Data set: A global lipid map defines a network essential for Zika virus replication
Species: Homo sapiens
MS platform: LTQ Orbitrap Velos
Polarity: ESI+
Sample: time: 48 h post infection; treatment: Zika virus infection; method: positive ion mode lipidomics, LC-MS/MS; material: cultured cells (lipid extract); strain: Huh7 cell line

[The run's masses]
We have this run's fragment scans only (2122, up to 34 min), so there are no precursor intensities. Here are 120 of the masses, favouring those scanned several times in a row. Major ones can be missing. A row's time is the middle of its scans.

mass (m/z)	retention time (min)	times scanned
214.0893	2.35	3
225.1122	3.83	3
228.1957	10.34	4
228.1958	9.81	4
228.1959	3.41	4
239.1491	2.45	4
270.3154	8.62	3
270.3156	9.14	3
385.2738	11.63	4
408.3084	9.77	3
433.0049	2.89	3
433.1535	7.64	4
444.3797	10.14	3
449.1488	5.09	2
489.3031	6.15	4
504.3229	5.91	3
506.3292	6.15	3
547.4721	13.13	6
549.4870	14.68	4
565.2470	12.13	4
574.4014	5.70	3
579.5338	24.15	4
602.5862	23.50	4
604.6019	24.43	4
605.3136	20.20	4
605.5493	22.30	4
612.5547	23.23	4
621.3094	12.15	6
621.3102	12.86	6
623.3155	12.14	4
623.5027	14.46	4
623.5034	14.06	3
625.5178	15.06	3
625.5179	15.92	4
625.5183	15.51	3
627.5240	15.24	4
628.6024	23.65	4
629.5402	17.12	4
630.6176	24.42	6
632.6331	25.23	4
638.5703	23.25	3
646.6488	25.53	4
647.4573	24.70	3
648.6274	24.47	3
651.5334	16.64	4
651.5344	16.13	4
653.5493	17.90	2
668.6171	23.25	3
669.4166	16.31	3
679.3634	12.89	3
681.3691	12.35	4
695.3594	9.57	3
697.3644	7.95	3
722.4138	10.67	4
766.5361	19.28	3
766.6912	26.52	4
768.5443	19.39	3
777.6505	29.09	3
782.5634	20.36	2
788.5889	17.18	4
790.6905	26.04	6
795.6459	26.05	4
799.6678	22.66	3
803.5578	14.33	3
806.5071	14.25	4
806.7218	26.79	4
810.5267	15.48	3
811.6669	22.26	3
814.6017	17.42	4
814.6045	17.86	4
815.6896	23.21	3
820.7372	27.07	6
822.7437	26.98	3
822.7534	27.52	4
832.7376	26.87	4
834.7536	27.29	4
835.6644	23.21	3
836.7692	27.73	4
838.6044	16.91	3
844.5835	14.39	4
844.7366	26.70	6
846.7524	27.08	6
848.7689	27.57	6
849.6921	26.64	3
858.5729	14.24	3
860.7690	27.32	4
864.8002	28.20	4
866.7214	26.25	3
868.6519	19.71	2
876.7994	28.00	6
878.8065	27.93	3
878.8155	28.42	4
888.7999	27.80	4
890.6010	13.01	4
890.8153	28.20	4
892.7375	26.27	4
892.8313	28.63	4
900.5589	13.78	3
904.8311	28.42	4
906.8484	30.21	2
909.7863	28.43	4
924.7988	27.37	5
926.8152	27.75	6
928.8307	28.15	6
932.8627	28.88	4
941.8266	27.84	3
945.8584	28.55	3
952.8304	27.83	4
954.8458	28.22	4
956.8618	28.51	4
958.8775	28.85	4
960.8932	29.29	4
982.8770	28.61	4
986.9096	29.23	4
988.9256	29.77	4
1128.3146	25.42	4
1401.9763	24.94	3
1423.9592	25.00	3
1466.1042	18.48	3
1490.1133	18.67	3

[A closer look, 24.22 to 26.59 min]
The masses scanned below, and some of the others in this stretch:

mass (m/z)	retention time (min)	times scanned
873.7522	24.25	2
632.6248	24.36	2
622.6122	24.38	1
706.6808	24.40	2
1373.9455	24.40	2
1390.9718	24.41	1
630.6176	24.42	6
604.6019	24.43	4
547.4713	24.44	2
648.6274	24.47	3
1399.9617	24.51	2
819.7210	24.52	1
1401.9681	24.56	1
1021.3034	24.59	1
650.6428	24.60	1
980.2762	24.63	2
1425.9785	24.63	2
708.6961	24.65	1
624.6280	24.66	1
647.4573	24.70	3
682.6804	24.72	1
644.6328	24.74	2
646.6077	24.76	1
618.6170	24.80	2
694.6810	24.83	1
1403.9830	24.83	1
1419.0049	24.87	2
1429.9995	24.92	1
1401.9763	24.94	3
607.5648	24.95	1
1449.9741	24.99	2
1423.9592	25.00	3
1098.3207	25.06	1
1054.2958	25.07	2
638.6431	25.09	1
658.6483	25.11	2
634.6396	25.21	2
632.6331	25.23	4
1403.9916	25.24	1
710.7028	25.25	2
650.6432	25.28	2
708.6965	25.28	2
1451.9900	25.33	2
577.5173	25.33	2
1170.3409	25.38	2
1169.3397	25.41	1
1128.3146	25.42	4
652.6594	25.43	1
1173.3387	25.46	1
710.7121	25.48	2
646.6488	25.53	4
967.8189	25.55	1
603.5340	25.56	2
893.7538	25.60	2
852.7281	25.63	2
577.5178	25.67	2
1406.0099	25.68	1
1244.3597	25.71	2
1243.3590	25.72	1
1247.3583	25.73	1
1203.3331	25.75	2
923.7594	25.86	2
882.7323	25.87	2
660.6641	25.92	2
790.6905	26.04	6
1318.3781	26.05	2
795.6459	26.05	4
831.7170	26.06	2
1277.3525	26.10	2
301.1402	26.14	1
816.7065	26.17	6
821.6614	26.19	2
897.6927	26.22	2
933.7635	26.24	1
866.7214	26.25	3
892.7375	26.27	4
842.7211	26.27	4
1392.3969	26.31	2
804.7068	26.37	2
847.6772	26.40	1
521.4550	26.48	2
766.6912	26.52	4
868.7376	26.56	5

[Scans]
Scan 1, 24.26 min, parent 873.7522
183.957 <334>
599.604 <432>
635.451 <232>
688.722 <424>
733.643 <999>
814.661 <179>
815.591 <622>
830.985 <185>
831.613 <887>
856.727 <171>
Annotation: Precursor loses NH3 to 856.727.

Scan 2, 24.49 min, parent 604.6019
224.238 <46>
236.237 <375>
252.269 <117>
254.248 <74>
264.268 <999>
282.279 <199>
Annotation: [M+H-H2O]+ of Cer 40:1;O2, C40H79NO3 (rule-based lipid annotation).
Fragment ions:
224.238 C15H30N+
236.237 C16H30N+
252.269 C17H34N+
254.248 C16H32NO+
264.268 C18H34N+
282.279 C18H36NO+

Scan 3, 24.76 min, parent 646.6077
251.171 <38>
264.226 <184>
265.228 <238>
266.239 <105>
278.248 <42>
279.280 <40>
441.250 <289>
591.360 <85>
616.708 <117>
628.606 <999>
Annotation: Tentative composition C40H81NNaO3+. This ion alone may not settle the call.

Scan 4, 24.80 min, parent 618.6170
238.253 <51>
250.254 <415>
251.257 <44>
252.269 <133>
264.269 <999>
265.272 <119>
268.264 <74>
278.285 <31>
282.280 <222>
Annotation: Ion formula C41H80NO2+; adduct and structure open. Estimated probability 1.00. Likely class: Sphingolipids.
Fragment ions:
238.253 C16H32N+
250.254 C17H32N+
252.269 C17H34N+
264.269 C18H34N+
268.264 C17H34NO+
282.280 C18H36NO+

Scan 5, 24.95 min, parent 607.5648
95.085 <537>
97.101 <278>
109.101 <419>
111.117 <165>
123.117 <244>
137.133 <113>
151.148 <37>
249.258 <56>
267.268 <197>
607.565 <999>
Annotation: Ion formula C39H75O4+; adduct and structure open. Estimated probability 1.00. Likely class: Glycerolipids.
Fragment ions:
95.085 C7H11+
97.101 C7H13+
109.101 C8H13+
111.117 C8H15+
123.117 C9H15+
137.133 C10H17+
151.148 C11H19+
249.258 C18H33+
267.268 C18H35O+
607.565 C39H75O4+ (precursor)

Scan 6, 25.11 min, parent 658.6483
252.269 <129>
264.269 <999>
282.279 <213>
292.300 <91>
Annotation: Fragments are those of a ceramide. Mass fits Cer 18:1;O2/26:1, C44H85NO3, as [M+H-H2O]+.
Fragment ions:
252.269 C17H34N+
264.269 C18H34N+
282.279 C18H36NO+
292.300 C20H38N+

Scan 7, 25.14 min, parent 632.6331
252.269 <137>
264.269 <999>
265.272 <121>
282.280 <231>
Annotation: Ion formula C42H82NO2+; adduct and structure open. Estimated probability 1.00. Likely class: Sphingolipids.
Fragment ions:
252.269 C17H34N+
264.269 C18H34N+
282.280 C18H36NO+

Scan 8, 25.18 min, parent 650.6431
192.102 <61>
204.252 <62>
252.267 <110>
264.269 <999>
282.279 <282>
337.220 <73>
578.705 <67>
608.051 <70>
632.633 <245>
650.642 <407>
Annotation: Level 3: Cer 18:1;O2/24:0 | C42H83NO3 | [M+H]+.
Fragment ions:
264.269 C18H34N+
282.279 C18H36NO+
632.633 C42H82NO2+ (H2O lost)
650.642 C42H84NO3+ (precursor)

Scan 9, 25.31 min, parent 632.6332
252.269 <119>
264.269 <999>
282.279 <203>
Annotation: Comes out with scan 8, and the two masses fit one molecule, C42H83NO3, as [M+H]+ there and [M+H-H2O]+ here. Lipid: Cer 18:1;O2/24:0 (C42H83NO3, [M+H-H2O]+). Double-bond positions are not determined.
Fragment ions:
252.269 C17H34N+
264.269 C18H34N+
282.279 C18H36NO+

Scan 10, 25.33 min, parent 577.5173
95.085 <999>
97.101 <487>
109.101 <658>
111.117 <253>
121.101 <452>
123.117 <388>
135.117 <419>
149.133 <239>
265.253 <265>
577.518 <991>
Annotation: Ion formula C37H69O4+; adduct and structure open. Estimated probability 1.00. Likely class: Glycerolipids.
Fragment ions:
95.085 C7H11+
97.101 C7H13+
109.101 C8H13+
111.117 C8H15+
121.101 C9H13+
123.117 C9H15+
135.117 C10H15+
149.133 C11H17+
265.253 C18H33O+
577.518 C37H69O4+ (precursor)

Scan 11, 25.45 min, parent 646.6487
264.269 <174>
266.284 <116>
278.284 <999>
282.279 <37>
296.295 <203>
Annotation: Ion formula C43H84NO2+; adduct and structure open. Estimated probability 0.99. Likely class: Sphingolipids.
Fragment ions:
264.269 C18H34N+
266.284 C18H36N+
278.284 C19H36N+
296.295 C19H38NO+

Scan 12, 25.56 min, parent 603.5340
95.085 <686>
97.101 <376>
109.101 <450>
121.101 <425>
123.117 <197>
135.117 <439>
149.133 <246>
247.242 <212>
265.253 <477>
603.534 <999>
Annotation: C39H71O4+; most likely C39H72O5 as [M+H-H2O]+. No structure assigned. Estimated probability 0.96. Likely class: Glycerolipids.
Fragment ions:
95.085 C7H11+
97.101 C7H13+
109.101 C8H13+
121.101 C9H13+
123.117 C9H15+
135.117 C10H15+
149.133 C11H17+
247.242 C18H31+
265.253 C18H33O+
603.534 C39H71O4+ (precursor)

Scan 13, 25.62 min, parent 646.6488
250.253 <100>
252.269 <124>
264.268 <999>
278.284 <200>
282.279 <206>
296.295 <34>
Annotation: Fragments are those of a ceramide. Mass fits Cer 18:1;O2/25:0, C43H85NO3, as [M+H-H2O]+.
Fragment ions:
250.253 C17H32N+
252.269 C17H34N+
264.268 C18H34N+
278.284 C19H36N+
282.279 C18H36NO+

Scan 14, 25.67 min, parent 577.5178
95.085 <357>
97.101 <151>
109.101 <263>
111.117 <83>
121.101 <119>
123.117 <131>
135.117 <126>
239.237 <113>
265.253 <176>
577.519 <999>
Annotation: Ion formula C37H69O4+; adduct and structure open. Estimated probability 1.00. Likely class: Glycerolipids.
Fragment ions:
95.085 C7H11+
97.101 C7H13+
109.101 C8H13+
111.117 C8H15+
121.101 C9H13+
123.117 C9H15+
135.117 C10H15+
239.237 C16H31O+
265.253 C18H33O+
577.519 C37H69O4+ (precursor)

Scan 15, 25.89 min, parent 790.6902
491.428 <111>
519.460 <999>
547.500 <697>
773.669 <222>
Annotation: Ion formula C49H92NO6+; adduct and structure open. This scan alone may not settle the call.

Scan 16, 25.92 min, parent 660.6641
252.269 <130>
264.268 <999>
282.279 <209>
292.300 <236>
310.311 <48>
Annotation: The fragments point to ceramide: Cer 18:1;O2/26:0, C44H87NO3, [M+H-H2O]+.
Fragment ions:
252.269 C17H34N+
264.268 C18H34N+
282.279 C18H36NO+
292.300 C20H38N+
310.311 C20H40NO+

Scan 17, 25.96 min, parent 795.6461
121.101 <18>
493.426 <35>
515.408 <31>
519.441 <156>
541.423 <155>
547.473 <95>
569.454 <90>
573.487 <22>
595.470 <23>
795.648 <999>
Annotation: C49H88NaO6+; most likely C49H88O6 as [M+Na]+. No structure assigned. Estimated probability 0.92. Likely class: Glycerolipids.
Fragment ions:
121.101 C9H13+
493.426 C31H57O4+
519.441 C33H59O4+
547.473 C35H63O4+
595.470 C37H64NaO4+
795.648 C49H88NaO6+ (precursor)

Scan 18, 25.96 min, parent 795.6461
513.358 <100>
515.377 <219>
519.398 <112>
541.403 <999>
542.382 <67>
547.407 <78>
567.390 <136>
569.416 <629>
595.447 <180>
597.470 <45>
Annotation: Ion formula C49H88NaO6+; adduct and structure open. This scan alone may not settle the call.

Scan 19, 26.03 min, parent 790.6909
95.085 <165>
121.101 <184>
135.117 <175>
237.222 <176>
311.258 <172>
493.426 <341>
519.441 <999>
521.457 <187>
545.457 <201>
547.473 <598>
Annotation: Elutes with scan 17, and together they fit one molecule, C49H88O6, as [M+Na]+ there and [M+NH4]+ here. [M+NH4]+ of TG 46:3, C49H88O6 (rule-based lipid annotation).
Fragment ions:
95.085 C7H11+
121.101 C9H13+
135.117 C10H15+
237.222 C16H29O+
311.258 C19H35O3+
493.426 C31H57O4+
519.441 C33H59O4+
521.457 C33H61O4+
545.457 C35H61O4+
547.473 C35H63O4+

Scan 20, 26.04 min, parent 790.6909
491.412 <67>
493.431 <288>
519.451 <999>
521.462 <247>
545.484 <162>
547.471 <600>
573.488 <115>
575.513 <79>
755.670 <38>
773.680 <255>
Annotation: Appears at about the same time as scan 17, and together they fit one molecule, C49H88O6, as [M+Na]+ there and [M+NH4]+ here. So this ion is probably C49H92NO6+.
Fragment ions:
547.471 C35H63O4+
573.488 C37H65O4+

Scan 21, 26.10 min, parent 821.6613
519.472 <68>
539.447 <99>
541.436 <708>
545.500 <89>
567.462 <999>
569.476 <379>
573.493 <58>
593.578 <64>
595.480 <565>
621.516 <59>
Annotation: Tentative composition C51H90NaO6+.
Fragment ions:
539.447 C36H59O3+

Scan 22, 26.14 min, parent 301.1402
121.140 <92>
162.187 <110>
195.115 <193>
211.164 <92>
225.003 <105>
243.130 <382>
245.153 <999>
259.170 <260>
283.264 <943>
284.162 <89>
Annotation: Tentative composition C16H22NaO4+.

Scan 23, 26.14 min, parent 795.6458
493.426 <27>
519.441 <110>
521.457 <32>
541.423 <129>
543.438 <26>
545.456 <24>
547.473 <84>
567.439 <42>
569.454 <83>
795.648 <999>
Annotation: Comes out with scan 19, and together they fit one molecule, C49H88O6, as [M+NH4]+ there and [M+Na]+ here. So this ion is probably C49H88NaO6+.
Fragment ions:
493.426 C31H57O4+
519.441 C33H59O4+
521.457 C33H61O4+
543.438 C33H60NaO4+
547.473 C35H63O4+
567.439 C35H60NaO4+
795.648 C49H88NaO6+ (precursor)

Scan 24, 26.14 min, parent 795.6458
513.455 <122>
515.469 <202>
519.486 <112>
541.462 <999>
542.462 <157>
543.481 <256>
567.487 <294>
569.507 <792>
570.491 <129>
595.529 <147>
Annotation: Appears at about the same time as scan 19, and together they fit one molecule, C49H88O6, as [M+NH4]+ there and [M+Na]+ here. The ion is then C49H88NaO6+.

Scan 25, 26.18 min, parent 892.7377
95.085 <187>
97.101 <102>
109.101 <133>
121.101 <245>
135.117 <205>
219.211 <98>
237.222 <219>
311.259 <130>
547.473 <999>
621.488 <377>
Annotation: triacylglycerol; TG 54:8; C57H94O6; [M+NH4]+. Sum composition; the individual chains are not resolved.
Fragment ions:
95.085 C7H11+
97.101 C7H13+
109.101 C8H13+
121.101 C9H13+
135.117 C10H15+
219.211 C16H27+
237.222 C16H29O+
311.259 C19H35O3+
547.473 C35H63O4+
621.488 C41H65O4+

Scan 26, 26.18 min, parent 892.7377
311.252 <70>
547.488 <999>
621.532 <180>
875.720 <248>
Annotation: Tentative composition C57H98NO6+.
Fragment ions:
547.488 C39H63O+
621.532 C38H71NO5+•

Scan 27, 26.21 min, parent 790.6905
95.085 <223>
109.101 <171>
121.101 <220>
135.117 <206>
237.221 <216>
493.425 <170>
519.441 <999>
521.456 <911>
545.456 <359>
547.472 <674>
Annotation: This mass peaks at the same time as that of scan 17, and together they fit one molecule, C49H88O6, as [M+Na]+ there and [M+NH4]+ here. Lipid: TG 46:3 (C49H88O6, [M+NH4]+).
Fragment ions:
95.085 C7H11+
109.101 C8H13+
121.101 C9H13+
135.117 C10H15+
237.221 C16H29O+
493.425 C31H57O4+
519.441 C33H59O4+
521.456 C33H61O4+
545.456 C35H61O4+
547.472 C35H63O4+

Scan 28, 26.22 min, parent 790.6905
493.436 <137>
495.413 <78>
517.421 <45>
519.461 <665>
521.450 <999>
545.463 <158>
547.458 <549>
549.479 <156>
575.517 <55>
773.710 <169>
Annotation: This mass peaks at the same time as that of scan 17, and together they fit one molecule, C49H88O6, as [M+Na]+ there and [M+NH4]+ here. That would make the ion C49H92NO6+.

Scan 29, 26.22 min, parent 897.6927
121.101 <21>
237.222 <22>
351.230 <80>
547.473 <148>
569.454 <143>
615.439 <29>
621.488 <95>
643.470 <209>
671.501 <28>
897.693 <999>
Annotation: Elutes with scan 25, and the two masses fit one molecule, C57H94O6, as [M+NH4]+ there and [M+Na]+ here. The ion is then C57H94NaO6+.
Fragment ions:
121.101 C9H13+
237.222 C16H29O+
351.230 C22H32NaO2+
547.473 C35H63O4+
621.488 C41H65O4+
897.693 C57H94NaO6+ (precursor)

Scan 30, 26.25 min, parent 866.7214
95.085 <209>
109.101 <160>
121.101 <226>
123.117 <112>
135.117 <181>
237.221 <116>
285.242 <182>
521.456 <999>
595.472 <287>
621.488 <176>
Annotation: [M+NH4]+ of TG 52:7, C55H92O6 (rule-based lipid annotation). Only the total of carbons and double bonds is known.
Fragment ions:
95.085 C7H11+
109.101 C8H13+
121.101 C9H13+
123.117 C9H15+
135.117 C10H15+
237.221 C16H29O+
285.242 C17H33O3+
521.456 C33H61O4+
595.472 C39H63O4+
621.488 C41H65O4+

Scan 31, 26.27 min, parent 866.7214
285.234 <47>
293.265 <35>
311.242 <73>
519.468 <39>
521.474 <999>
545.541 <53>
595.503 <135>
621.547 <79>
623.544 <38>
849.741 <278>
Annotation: C55H96NO6+; most likely C55H92O6 as [M+NH4]+. No structure assigned. Estimated probability 0.93. Likely class: Glycerolipids. This scan alone may not settle the call.
Fragment ions:
521.474 C37H61O+
621.547 C39H73O5+

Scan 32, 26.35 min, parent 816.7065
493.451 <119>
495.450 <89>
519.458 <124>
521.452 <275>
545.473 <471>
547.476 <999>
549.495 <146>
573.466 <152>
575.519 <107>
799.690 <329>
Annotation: Ion formula C51H94NO6+; adduct and structure open.

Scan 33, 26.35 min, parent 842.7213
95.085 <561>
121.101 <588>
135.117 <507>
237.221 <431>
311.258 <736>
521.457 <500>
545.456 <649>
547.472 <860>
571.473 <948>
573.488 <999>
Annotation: [M+NH4]+ of TG 50:5, C53H92O6 (rule-based lipid annotation). Sum composition; the individual chains are not resolved.
Fragment ions:
95.085 C7H11+
121.101 C9H13+
135.117 C10H15+
237.221 C16H29O+
311.258 C19H35O3+
521.457 C33H61O4+
545.456 C35H61O4+
547.472 C35H63O4+
571.473 C37H63O4+
573.488 C37H65O4+

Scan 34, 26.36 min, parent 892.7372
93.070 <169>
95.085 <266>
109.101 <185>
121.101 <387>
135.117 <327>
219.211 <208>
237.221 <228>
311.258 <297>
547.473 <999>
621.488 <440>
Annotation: triacylglycerol; TG 54:8; C57H94O6; [M+NH4]+.
Fragment ions:
93.070 C7H9+
95.085 C7H11+
109.101 C8H13+
121.101 C9H13+
135.117 C10H15+
219.211 C16H27+
237.221 C16H29O+
311.258 C19H35O3+
547.473 C35H63O4+
621.488 C41H65O4+

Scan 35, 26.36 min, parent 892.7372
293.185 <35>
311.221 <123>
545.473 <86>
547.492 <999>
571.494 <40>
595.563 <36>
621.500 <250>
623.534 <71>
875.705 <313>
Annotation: Tentative composition C57H98NO6+.
Fragment ions:
311.221 C18H31O4+
545.473 C39H61O+
547.492 C32H67O6+

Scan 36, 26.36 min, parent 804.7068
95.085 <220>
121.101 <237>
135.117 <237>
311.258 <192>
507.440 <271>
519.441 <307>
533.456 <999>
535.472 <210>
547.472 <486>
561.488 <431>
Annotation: Lipid: TG 47:3 (C50H90O6, [M+NH4]+). Sum composition; the individual chains are not resolved.
Fragment ions:
95.085 C7H11+
121.101 C9H13+
135.117 C10H15+
311.258 C19H35O3+
507.440 C32H59O4+
519.441 C33H59O4+
533.456 C34H61O4+
535.472 C34H63O4+
547.472 C35H63O4+
561.488 C36H65O4+

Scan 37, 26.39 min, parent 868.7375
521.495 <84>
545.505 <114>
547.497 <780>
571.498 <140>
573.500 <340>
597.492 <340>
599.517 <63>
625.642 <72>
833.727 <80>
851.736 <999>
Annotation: Ion formula C55H98NO6+; adduct and structure open. Estimated probability 0.92. Likely class: Glycerolipids.
Fragment ions:
521.495 C34H65O3+
547.497 C35H65NO3+•
571.498 C37H65NO3+•
851.736 C55H97NO5+•

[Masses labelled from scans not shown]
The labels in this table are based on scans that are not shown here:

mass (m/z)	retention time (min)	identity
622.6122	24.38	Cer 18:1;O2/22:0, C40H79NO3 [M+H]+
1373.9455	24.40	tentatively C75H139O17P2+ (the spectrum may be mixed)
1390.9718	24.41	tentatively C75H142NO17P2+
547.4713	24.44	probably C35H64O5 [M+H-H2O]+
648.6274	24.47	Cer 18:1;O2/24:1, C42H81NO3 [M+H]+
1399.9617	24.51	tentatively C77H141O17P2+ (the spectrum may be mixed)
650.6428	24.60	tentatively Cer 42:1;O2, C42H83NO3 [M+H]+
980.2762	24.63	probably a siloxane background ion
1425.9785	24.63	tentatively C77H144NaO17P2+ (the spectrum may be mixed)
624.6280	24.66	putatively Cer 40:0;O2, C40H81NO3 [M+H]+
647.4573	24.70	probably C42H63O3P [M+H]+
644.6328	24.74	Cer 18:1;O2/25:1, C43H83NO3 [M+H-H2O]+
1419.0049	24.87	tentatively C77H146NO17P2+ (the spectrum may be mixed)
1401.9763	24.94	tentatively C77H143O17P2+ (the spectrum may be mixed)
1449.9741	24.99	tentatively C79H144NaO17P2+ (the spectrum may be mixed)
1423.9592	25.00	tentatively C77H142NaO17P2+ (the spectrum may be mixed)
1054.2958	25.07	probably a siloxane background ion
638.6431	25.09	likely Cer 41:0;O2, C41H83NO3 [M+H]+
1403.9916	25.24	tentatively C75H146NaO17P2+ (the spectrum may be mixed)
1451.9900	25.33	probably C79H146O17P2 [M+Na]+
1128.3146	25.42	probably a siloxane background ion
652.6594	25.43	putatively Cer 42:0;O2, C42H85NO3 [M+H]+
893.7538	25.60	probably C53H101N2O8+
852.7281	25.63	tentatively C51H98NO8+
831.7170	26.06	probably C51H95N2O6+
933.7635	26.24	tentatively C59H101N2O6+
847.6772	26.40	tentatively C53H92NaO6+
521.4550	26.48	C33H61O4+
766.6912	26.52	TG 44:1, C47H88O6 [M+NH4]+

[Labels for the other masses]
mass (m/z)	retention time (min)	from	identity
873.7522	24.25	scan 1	unknown
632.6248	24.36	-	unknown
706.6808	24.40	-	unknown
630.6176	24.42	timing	probably [M+H-H2O]+ of the molecule that gives 648.6274 (Cer 18:1;O2/24:1)
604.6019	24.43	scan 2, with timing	probably [M+H-H2O]+ of the molecule that gives 622.6122 (Cer 18:1;O2/22:0)
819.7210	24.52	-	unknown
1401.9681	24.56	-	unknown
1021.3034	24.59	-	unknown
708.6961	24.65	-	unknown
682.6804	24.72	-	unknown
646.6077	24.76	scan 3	tentatively C40H81NNaO3+
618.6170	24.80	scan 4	C41H80NO2+
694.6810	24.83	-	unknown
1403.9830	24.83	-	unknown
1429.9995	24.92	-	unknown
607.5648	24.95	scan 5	C39H75O4+
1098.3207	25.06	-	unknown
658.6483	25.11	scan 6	Cer 18:1;O2/26:1, C44H85NO3 [M+H-H2O]+
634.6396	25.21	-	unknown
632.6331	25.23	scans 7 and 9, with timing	probably [M+H-H2O]+ of the molecule that gives 650.6432 (Cer 18:1;O2/24:0)
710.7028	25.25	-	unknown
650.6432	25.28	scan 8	Cer 18:1;O2/24:0, C42H83NO3 [M+H]+
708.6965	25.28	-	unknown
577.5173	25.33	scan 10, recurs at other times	C37H69O4+ (perhaps background, or a peak's tail)
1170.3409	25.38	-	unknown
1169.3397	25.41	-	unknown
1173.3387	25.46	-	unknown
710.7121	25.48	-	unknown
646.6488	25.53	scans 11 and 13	Cer 18:1;O2/25:0, C43H85NO3 [M+H-H2O]+
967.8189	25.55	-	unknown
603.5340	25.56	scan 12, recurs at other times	probably C39H72O5 [M+H-H2O]+ (perhaps background, or a peak's tail)
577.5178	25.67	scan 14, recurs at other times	C37H69O4+ (perhaps background, or a peak's tail)
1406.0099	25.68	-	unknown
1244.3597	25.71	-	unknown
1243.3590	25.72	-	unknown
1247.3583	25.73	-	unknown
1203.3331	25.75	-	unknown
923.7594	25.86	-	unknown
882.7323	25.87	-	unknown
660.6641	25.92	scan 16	Cer 18:1;O2/26:0, C44H87NO3 [M+H-H2O]+
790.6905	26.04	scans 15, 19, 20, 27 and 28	TG 46:3, C49H88O6 [M+NH4]+
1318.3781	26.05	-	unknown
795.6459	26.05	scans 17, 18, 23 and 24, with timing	probably [M+Na]+ of the molecule that gives 790.6905 (TG 46:3)
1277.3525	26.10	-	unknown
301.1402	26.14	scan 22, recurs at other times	tentatively C16H22NaO4+ (perhaps background, or a peak's tail)
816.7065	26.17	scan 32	probably C51H94NO6+
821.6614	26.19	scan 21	tentatively C51H90NaO6+
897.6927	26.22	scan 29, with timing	probably [M+Na]+ of the molecule that gives 892.7375 (TG 54:8)
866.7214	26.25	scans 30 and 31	TG 52:7, C55H92O6 [M+NH4]+
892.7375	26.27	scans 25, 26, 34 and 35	TG 54:8, C57H94O6 [M+NH4]+
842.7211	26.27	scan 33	TG 50:5, C53H92O6 [M+NH4]+
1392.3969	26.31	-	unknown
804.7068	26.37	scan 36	TG 47:3, C50H90O6 [M+NH4]+
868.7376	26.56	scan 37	C55H98NO6+

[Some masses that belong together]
- At 24.38 min, 2 masses probably come from one molecule, Cer 18:1;O2/22:0 (C40H79NO3): 622.6122 [M+H]+ and 604.6019 [M+H-H2O]+.
- At 24.47 min, 2 masses probably come from one molecule, Cer 18:1;O2/24:1 (C42H81NO3): 648.6274 [M+H]+ and 630.6176 [M+H-H2O]+.
- At 25.28 min, 2 masses probably come from one molecule, Cer 18:1;O2/24:0 (C42H83NO3): 650.6432 [M+H]+ and 632.6331 [M+H-H2O]+.
- At 26.04 min, 2 masses probably come from one molecule, TG 46:3 (C49H88O6): 790.6905 [M+NH4]+ and 795.6459 [M+Na]+.
- At 26.27 min, 2 masses probably come from one molecule, TG 54:8 (C57H94O6): 892.7375 [M+NH4]+ and 897.6927 [M+Na]+.